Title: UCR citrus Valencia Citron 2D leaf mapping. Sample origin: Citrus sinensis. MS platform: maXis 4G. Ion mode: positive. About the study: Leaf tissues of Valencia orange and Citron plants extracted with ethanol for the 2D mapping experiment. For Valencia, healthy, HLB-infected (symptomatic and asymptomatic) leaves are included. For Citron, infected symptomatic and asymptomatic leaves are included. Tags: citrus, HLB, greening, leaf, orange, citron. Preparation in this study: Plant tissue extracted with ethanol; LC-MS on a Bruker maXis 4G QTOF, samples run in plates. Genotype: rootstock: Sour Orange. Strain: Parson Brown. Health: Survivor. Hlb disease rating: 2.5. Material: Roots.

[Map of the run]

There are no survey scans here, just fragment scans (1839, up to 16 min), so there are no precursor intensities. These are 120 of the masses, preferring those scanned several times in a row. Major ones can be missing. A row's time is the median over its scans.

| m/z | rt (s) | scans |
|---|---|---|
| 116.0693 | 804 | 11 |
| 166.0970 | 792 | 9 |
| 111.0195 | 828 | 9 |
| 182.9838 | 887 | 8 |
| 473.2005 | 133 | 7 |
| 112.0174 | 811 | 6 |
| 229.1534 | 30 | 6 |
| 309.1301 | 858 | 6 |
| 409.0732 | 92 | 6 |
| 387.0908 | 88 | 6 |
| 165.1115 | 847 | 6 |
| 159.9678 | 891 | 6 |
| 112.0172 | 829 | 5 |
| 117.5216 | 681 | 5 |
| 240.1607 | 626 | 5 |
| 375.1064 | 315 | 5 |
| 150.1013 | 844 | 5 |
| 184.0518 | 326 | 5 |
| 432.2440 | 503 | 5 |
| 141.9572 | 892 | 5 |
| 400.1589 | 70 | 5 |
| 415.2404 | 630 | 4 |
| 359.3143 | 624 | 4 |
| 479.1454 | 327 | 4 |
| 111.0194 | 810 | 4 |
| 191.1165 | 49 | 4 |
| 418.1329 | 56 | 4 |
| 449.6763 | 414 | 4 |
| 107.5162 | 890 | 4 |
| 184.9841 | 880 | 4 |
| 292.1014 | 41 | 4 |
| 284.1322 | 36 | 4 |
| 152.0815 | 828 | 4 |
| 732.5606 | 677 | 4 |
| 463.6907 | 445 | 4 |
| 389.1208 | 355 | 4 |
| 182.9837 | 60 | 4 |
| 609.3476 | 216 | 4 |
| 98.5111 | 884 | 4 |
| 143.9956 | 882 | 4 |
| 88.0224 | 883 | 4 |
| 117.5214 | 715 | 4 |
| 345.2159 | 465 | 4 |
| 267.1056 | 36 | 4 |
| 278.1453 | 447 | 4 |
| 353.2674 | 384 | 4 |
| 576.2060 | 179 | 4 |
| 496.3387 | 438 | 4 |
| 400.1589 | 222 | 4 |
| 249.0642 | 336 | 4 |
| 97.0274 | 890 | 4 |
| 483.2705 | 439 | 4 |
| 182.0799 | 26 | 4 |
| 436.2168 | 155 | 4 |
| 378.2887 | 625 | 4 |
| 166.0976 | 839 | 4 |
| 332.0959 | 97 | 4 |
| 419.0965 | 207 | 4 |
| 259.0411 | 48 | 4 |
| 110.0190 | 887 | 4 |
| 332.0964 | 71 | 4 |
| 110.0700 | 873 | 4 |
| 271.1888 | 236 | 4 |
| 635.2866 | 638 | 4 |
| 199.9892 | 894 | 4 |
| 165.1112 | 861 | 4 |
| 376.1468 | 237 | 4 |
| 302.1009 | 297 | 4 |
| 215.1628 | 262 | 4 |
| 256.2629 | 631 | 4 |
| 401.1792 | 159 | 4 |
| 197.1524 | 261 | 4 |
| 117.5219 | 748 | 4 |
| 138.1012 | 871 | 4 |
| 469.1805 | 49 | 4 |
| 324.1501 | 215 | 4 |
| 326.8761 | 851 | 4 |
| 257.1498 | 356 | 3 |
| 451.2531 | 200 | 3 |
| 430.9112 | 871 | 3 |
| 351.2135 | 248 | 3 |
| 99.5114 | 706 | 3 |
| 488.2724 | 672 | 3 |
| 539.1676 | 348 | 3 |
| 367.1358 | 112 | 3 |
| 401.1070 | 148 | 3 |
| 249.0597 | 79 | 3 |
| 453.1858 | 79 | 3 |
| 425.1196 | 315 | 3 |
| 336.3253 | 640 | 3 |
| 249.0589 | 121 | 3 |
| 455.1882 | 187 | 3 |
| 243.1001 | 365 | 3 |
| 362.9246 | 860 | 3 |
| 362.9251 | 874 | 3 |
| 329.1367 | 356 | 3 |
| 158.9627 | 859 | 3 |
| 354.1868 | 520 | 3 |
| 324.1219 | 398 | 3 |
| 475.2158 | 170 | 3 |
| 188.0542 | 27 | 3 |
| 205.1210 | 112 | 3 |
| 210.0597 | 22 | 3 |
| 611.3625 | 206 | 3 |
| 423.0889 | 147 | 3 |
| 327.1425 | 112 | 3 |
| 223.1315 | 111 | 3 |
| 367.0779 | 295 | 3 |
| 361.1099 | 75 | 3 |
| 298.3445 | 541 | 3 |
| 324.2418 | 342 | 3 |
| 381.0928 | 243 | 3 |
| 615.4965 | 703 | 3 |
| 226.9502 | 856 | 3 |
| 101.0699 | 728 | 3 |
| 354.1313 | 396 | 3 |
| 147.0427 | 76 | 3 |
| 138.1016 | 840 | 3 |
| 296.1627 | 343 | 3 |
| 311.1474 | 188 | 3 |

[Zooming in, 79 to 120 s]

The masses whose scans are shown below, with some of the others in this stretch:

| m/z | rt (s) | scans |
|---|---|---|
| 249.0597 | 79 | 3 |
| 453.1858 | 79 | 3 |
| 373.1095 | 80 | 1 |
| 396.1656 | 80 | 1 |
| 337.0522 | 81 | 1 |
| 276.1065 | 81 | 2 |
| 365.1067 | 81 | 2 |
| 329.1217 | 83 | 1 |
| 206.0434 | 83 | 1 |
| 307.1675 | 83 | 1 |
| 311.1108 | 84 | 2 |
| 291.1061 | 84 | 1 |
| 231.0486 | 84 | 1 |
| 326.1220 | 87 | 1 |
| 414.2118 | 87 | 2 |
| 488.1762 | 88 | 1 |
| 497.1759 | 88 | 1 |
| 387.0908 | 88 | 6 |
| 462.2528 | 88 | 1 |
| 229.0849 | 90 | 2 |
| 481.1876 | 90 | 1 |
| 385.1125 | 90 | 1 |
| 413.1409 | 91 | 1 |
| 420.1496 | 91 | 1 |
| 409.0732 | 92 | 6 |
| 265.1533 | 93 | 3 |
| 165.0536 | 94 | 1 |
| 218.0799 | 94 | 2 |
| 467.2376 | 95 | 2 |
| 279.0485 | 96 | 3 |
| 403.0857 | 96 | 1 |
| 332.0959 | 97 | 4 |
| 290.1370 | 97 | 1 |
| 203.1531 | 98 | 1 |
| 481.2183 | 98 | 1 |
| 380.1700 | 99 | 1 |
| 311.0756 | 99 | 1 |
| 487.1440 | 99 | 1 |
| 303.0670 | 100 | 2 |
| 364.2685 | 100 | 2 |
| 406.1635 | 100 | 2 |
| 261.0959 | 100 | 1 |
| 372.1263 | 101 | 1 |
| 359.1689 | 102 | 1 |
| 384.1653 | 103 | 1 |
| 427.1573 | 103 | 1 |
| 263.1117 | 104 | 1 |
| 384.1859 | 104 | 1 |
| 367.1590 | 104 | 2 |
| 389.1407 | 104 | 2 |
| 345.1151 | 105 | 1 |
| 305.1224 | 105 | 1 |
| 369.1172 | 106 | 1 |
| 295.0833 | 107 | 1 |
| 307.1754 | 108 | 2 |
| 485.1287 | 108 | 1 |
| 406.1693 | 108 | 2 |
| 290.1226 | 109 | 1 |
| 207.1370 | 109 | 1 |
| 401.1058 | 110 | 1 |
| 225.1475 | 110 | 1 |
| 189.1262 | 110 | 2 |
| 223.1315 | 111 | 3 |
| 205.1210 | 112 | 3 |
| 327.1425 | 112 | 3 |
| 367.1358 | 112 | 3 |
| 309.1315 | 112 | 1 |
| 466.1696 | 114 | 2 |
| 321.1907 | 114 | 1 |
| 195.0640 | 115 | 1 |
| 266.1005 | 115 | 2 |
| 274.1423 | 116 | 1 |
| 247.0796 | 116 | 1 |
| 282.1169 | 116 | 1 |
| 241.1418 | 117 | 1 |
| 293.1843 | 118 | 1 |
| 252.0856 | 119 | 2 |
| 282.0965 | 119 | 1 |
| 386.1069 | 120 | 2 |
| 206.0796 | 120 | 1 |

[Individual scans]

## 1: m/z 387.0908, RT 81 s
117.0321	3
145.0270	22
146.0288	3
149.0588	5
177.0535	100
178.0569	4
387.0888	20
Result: Tentatively O-Feruloylgalactaric acid, COc1cc(C=CC(=O)OC(C(=O)O)C(O)C(O)C(O)C(=O)O)ccc1O (C16H18O11, [M+H]+). (p = 0.50).
Ranked candidates for C16H18O11 [M+H]+:
  O-Feruloylgalactaric acid, COc1cc(C=CC(=O)OC(C(=O)O)C(O)C(O)C(O)C(=O)O)ccc1O, p=50%
  not listed, p=50%

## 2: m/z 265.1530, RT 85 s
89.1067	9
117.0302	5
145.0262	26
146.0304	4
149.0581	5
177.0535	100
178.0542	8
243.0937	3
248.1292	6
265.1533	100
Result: Neutral formula C14H20N2O3 ([M+H]+); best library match Feruloylputrescine, SMILES COc1cc(C=CC(=O)NCCCCN)ccc1O. Class: Cinnamic acids and derivatives.

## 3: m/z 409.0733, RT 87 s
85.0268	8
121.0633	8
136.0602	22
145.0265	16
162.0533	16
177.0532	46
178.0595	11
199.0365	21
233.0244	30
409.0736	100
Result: Appears at about the same time as scan 1, and together they fit one molecule, C16H18O11, as [M+H]+ there and [M+Na]+ here. Likely O-Feruloylgalactaric acid, COc1cc(C=CC(=O)OC(C(=O)O)C(O)C(O)C(O)C(=O)O)ccc1O (C16H18O11, [M+Na]+). (p = 0.80). Class: Organooxygen compounds. This scan alone may not settle the call.
Ranked candidates for C16H18O11 [M+Na]+:
  O-Feruloylgalactaric acid, COc1cc(C=CC(=O)OC(C(=O)O)C(O)C(O)C(O)C(=O)O)ccc1O, p=80%
  not listed, p=20%

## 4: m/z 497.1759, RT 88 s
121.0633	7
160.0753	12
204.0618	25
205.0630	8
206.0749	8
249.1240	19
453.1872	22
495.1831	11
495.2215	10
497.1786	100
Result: Mass differences fit CO2 to 453.1872.

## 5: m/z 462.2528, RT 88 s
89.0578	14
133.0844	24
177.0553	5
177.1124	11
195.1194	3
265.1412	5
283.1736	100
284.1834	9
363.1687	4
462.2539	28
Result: Likely formula C18H36O12 ([M+NH4]+, ion C18H40NO12+). (p = 0.94). Class: Organooxygen compounds.
Ranked candidates for C18H36O12 [M+NH4]+:
  OCCOCCOCCOCCOCCOCCOC1OC(CO)C(O)C(O)C1O (in silico), p=20%
  not listed, p=80%

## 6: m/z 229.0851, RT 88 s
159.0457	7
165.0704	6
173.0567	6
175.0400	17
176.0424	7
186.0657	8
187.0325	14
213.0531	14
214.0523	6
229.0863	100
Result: The ion is C14H13O3+.

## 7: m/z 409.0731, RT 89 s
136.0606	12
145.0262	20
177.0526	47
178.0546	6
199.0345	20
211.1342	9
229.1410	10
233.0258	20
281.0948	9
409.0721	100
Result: Appears at about the same time as scan 1, and together they fit one molecule, C16H18O11, as [M+H]+ there and [M+Na]+ here. That would make the ion C16H18NaO11+.
Ranked candidates for C16H18O11 [M+Na]+:
  O-Feruloylgalactaric acid, COc1cc(C=CC(=O)OC(C(=O)O)C(O)C(O)C(O)C(=O)O)ccc1O, p=16%
  not listed, p=84%

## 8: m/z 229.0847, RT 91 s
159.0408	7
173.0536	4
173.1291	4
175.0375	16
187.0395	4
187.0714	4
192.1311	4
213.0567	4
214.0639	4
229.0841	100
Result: The ion is C14H13O3+.

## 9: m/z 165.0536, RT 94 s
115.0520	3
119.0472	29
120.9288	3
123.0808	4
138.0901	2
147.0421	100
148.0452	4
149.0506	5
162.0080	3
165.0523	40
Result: The ion is C9H9O3+. (p = 1.00) Class: Cinnamic acids and derivatives.

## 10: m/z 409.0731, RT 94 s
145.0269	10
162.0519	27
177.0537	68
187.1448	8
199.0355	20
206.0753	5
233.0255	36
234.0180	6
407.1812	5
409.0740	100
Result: This mass peaks at the same time as that of scan 1, and the two masses fit one molecule, C16H18O11, as [M+H]+ there and [M+Na]+ here. Likely O-Feruloylgalactaric acid, COc1cc(C=CC(=O)OC(C(=O)O)C(O)C(O)C(O)C(=O)O)ccc1O (C16H18O11, [M+Na]+). (p = 0.80). Class: Organooxygen compounds. This scan alone may not settle the call.
Ranked candidates for C16H18O11 [M+Na]+:
  O-Feruloylgalactaric acid, COc1cc(C=CC(=O)OC(C(=O)O)C(O)C(O)C(O)C(=O)O)ccc1O, p=80%
  not listed, p=20%

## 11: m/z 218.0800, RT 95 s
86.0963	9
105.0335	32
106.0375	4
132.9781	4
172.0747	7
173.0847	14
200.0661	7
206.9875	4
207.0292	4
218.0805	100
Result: Mass differences fit CH2O2 to 172.0747. Best ion formula, uncertain: C12H12NO3+.

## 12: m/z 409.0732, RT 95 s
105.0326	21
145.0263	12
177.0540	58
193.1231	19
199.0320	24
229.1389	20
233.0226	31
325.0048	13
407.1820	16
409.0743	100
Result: This mass peaks at the same time as that of scan 1, and the two masses fit one molecule, C16H18O11, as [M+H]+ there and [M+Na]+ here. Likely O-Feruloylgalactaric acid, COc1cc(C=CC(=O)OC(C(=O)O)C(O)C(O)C(O)C(=O)O)ccc1O (C16H18O11, [M+Na]+). (p = 0.80). Class: Organooxygen compounds. This scan alone may not settle the call.
Ranked candidates for C16H18O11 [M+Na]+:
  O-Feruloylgalactaric acid, COc1cc(C=CC(=O)OC(C(=O)O)C(O)C(O)C(O)C(=O)O)ccc1O, p=80%
  not listed, p=20%

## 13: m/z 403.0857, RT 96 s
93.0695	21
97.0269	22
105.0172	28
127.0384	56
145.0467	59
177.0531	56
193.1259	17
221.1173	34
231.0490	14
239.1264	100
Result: Likely formula C16H18O12 ([M+H]+, ion C16H19O12+). (p = 0.91)

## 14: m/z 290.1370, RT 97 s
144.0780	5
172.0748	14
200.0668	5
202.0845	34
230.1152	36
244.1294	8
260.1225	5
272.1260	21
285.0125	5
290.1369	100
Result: Likely formula C16H19NO4 ([M+H]+, ion C16H20NO4+). (p = 0.97) Class: Quinolines and derivatives.

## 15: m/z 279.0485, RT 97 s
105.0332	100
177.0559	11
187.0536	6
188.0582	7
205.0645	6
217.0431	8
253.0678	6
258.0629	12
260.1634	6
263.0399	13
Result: Formula candidates: C8H12ClN4O5+ 0.21.

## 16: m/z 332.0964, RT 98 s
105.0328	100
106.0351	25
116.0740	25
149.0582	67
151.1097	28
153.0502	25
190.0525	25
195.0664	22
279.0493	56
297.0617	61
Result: The ion is C13H18NO9+. This scan alone may not settle the call.

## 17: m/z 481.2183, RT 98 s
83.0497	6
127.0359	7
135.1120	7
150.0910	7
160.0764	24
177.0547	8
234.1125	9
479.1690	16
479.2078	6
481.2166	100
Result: Small ions: 150.0910 C9H12NO+, 83.0497 C5H7O+.

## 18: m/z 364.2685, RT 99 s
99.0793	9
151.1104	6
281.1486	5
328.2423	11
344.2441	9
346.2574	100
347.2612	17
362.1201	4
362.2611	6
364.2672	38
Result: Likely formula C18H37NO6 ([M+H]+, ion C18H38NO6+). (p = 0.94).
Ranked candidates for C18H37NO6 [M+H]+:
  OCCCC(O)CCCCCCCCC(O)C1NC(CO)C(O)C1O, p=11%
  OCCCC(O)C(O)CCCCCCCCC1NC(CO)C(O)C1O, p=4%
  OCCCCC(O)CCCCCCCC(O)C1NC(CO)C(O)C1O (in silico), p=4%
  not listed, p=81%

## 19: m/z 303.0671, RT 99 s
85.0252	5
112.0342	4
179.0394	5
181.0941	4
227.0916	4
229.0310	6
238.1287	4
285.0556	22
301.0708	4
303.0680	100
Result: Mass differences fit H2O to 285.0556.

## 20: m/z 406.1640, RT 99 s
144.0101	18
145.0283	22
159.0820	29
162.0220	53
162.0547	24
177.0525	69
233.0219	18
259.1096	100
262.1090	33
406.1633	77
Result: Best ion formula, uncertain: C24H24NO5+. This scan alone may not settle the call. (p = 0.70)

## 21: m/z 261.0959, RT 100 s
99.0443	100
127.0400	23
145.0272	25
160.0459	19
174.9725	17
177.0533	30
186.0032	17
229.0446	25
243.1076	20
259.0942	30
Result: Mass differences fit C6H10O5 to 99.0443. Small ions: 99.0443 C5H7O2+.

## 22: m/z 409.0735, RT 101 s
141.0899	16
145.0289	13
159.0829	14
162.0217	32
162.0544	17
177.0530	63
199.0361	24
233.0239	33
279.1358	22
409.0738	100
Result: This mass peaks at the same time as that of scan 1, and together they fit one molecule, C16H18O11, as [M+H]+ there and [M+Na]+ here. Tentatively O-Feruloylgalactaric acid, COc1cc(C=CC(=O)OC(C(=O)O)C(O)C(O)C(O)C(=O)O)ccc1O (C16H18O11, [M+Na]+). (p = 0.51). Class: Organooxygen compounds.
Ranked candidates for C16H18O11 [M+Na]+:
  O-Feruloylgalactaric acid, COc1cc(C=CC(=O)OC(C(=O)O)C(O)C(O)C(O)C(=O)O)ccc1O, p=51%
  not listed, p=49%

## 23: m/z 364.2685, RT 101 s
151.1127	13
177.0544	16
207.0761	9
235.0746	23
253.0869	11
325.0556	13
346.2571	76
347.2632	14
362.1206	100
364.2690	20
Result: Mass differences fit H2O to 346.2571. The ion is C18H38NO6+. This scan alone may not settle the call.

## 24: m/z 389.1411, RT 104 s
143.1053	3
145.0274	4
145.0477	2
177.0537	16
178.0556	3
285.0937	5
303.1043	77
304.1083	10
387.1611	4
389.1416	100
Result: Likely formula C15H26O10 ([M+Na]+, ion C15H26NaO10+). (p = 0.81)

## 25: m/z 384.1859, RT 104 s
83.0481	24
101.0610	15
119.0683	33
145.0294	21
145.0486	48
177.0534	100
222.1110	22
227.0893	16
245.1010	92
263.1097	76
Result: Appears at about the same time as scan 24, and together they fit one molecule, C15H26O10, as [M+Na]+ there and [M+NH4]+ here. The ion is then C15H30NO10+.

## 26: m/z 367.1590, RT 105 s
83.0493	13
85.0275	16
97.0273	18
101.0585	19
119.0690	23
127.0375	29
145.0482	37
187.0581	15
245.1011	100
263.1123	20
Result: Appears at about the same time as scan 24, and together they fit one molecule, C15H26O10, as [M+Na]+ there and [M+H]+ here. That would make the ion C15H27O10+.

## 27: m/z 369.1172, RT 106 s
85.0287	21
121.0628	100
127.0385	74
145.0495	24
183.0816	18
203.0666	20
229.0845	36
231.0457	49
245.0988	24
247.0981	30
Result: Best ion formula, uncertain: C17H21O9+. (p = 0.88)

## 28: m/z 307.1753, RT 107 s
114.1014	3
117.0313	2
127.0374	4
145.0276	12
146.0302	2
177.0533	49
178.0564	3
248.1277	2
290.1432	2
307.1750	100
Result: C15H22N4O3, [M+H]+: Feruloyl agmatine or an isomer (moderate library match). COc1cc(C=CC(=O)NCCCCN=C(N)N)ccc1O. Compound class: Cinnamic acids and derivatives.

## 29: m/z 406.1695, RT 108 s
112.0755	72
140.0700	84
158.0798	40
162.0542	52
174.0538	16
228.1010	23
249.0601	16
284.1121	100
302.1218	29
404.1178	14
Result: Best ion formula, uncertain: C15H29NNaO10+. This ion alone may not settle the call. (p = 0.56)

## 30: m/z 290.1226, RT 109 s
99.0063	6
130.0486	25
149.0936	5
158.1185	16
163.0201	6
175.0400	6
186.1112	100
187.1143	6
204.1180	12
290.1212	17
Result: Best ion formula, uncertain: C12H20NO7+. (p = 0.58)

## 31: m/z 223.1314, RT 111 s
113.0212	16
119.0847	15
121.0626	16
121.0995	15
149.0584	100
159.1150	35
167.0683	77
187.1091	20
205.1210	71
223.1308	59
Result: The ion is C13H19O3+. (p = 1.00)

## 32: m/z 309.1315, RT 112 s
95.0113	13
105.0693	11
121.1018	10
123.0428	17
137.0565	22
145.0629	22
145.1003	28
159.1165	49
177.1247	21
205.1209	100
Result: The ion is C16H21O6+. (p = 0.97)

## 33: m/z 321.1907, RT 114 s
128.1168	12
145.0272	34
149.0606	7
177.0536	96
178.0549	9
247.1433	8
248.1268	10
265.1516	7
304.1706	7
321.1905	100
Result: Likely formula C16H24N4O3 ([M+H]+, ion C16H25N4O3+). (p = 0.95). Class: Cinnamic acids and derivatives.
Ranked candidates for C16H24N4O3 [M+H]+:
  CN=C(N)NCCCCNC(=O)C=Cc1ccc(O)c(OC)c1 (in silico), p=20%
  not listed, p=80%

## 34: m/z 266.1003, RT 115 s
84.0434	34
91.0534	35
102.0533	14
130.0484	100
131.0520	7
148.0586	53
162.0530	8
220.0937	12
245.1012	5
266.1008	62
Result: Formula C13H15NO5, ion [M+H]+. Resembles N-Phenylacetylglutamic acid (O=C(O)CCC(NC(=O)Cc1ccccc1)C(=O)O) but not peak for peak; possibly an isomer. (Organic acids and derivatives / Carboxylic acids and derivatives)

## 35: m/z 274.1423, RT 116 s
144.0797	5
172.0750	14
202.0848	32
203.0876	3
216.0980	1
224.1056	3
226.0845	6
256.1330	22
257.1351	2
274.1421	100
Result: Likely formula C16H19NO3 ([M+H]+, ion C16H20NO3+). (p = 0.93). Class: Quinolines and derivatives.
Ranked candidates:
  COc1c(CC2OC2(C)C)c(=O)n(C)c2ccccc12 as [M+H]+, p=14%
  Edulinine, COc1c(CC(O)C(C)(C)O)c(=O)n(C)c2ccccc12 as [M+H-H2O]+, p=11%
  Orijanone, COc1c(CC(=O)C(C)C)c(=O)n(C)c2ccccc12 as [M+H]+, p=11%
  COc1c2c(nc3c(C)cccc13)OC(C(C)(C)O)C2 as [M+H]+ (in silico), p=6%
  not listed, p=58%

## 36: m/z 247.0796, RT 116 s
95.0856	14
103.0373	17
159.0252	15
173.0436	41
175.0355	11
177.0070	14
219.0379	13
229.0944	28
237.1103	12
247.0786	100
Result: Small ions: 103.0373 C4H7O3+, 95.0856 C7H11+.

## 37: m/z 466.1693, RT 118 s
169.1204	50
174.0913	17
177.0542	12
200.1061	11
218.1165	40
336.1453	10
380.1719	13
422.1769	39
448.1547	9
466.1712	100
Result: Mass differences fit H2O to 448.1547, CO2 to 422.1769. Best ion formula, uncertain: C22H28NO10+. This ion alone may not settle the call. (p = 0.64)

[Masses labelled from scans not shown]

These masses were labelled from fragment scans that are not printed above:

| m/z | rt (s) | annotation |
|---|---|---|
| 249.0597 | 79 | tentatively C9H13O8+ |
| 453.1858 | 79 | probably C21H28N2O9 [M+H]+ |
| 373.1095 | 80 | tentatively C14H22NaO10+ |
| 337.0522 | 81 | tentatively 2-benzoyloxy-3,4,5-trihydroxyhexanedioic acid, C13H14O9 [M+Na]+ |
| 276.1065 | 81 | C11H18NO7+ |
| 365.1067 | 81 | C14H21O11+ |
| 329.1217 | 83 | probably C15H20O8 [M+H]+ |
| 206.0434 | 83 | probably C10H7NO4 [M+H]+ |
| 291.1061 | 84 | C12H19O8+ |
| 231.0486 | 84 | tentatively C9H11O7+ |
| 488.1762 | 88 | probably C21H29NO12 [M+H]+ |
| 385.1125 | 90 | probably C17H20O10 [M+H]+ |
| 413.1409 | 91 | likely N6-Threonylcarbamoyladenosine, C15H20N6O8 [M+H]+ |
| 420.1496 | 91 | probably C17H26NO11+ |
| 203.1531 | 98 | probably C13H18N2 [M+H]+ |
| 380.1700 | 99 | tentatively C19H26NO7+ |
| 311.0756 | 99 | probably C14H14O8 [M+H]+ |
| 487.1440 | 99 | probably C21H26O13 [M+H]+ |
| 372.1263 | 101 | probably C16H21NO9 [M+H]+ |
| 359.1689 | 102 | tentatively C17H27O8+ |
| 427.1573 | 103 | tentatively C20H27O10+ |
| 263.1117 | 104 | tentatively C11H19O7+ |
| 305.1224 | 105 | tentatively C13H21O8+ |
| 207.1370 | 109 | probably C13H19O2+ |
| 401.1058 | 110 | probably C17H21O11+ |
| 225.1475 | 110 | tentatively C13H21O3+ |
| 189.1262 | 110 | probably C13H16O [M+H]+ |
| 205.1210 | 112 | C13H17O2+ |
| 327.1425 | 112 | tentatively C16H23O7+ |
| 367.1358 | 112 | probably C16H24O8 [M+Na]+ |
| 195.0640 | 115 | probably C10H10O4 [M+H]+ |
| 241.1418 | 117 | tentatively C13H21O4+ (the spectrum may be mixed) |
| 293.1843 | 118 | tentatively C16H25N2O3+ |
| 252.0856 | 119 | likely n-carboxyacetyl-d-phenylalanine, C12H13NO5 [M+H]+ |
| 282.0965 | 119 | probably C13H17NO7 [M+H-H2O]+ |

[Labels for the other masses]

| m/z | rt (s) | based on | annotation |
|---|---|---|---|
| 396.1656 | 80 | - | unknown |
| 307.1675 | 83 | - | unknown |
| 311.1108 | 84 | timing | probably [M+H-H2O]+ of the molecule that gives 329.1217 (C15H20O8) |
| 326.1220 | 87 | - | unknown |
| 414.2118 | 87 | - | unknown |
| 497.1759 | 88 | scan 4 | unknown |
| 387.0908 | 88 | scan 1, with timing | probably [M+H]+ of the molecule that gives 409.0732 (likely O-Feruloylgalactaric acid) |
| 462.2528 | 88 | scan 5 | probably C18H36O12 [M+NH4]+ |
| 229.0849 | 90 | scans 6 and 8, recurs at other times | probably C14H13O3+ (perhaps background, or a peak's tail) |
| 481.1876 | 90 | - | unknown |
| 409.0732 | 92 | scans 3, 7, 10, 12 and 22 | likely O-Feruloylgalactaric acid, C16H18O11 [M+Na]+ |
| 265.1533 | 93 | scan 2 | putatively Feruloylputrescine, C14H20N2O3 [M+H]+ |
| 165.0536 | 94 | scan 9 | C9H9O3+ |
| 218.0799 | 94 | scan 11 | tentatively C12H12NO3+ |
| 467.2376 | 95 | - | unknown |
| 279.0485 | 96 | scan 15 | unknown |
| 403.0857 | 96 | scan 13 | probably C16H18O12 [M+H]+ |
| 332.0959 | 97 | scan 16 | probably C13H18NO9+ |
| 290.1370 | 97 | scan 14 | probably C16H19NO4 [M+H]+ |
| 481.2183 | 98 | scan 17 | unknown |
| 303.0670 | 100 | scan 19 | unknown |
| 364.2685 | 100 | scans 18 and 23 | probably C18H37NO6 [M+H]+ |
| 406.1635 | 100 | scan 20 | tentatively C24H24NO5+ |
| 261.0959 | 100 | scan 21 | unknown |
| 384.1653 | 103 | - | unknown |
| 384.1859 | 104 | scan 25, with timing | probably [M+NH4]+ of the molecule that gives 367.1590 (C15H26O10) |
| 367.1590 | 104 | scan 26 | probably C15H26O10 [M+H]+ |
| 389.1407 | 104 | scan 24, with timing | probably [M+Na]+ of the molecule that gives 367.1590 (C15H26O10) |
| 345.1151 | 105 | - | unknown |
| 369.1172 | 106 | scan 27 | tentatively C17H21O9+ |
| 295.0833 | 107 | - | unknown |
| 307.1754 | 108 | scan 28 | tentatively Feruloyl agmatine or an isomer, C15H22N4O3 [M+H]+ |
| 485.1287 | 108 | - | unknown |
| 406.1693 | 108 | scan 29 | tentatively C15H29NNaO10+ |
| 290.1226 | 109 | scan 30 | tentatively C12H20NO7+ |
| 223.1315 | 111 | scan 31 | C13H19O3+ |
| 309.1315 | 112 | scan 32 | C16H21O6+ |
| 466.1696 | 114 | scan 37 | tentatively C22H28NO10+ |
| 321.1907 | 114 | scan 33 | probably C16H24N4O3 [M+H]+ |
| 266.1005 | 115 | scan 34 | tentatively N-Phenylacetylglutamic acid or an isomer, C13H15NO5 [M+H]+ |
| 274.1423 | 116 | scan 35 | probably C16H19NO3 [M+H]+ |
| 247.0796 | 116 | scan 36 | unknown |
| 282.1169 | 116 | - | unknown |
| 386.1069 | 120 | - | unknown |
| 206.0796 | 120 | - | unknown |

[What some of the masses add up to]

- At 83 s, 2 masses probably come from one molecule, C15H20O8: 329.1217 [M+H]+ and 311.1108 [M+H-H2O]+.
- At 92 s, 2 masses probably come from one molecule, likely O-Feruloylgalactaric acid (C16H18O11): 409.0732 [M+Na]+ and 387.0908 [M+H]+.
- At 104 s, 3 masses probably come from one molecule, C15H26O10: 367.1590 [M+H]+, 389.1407 [M+Na]+ and 384.1859 [M+NH4]+.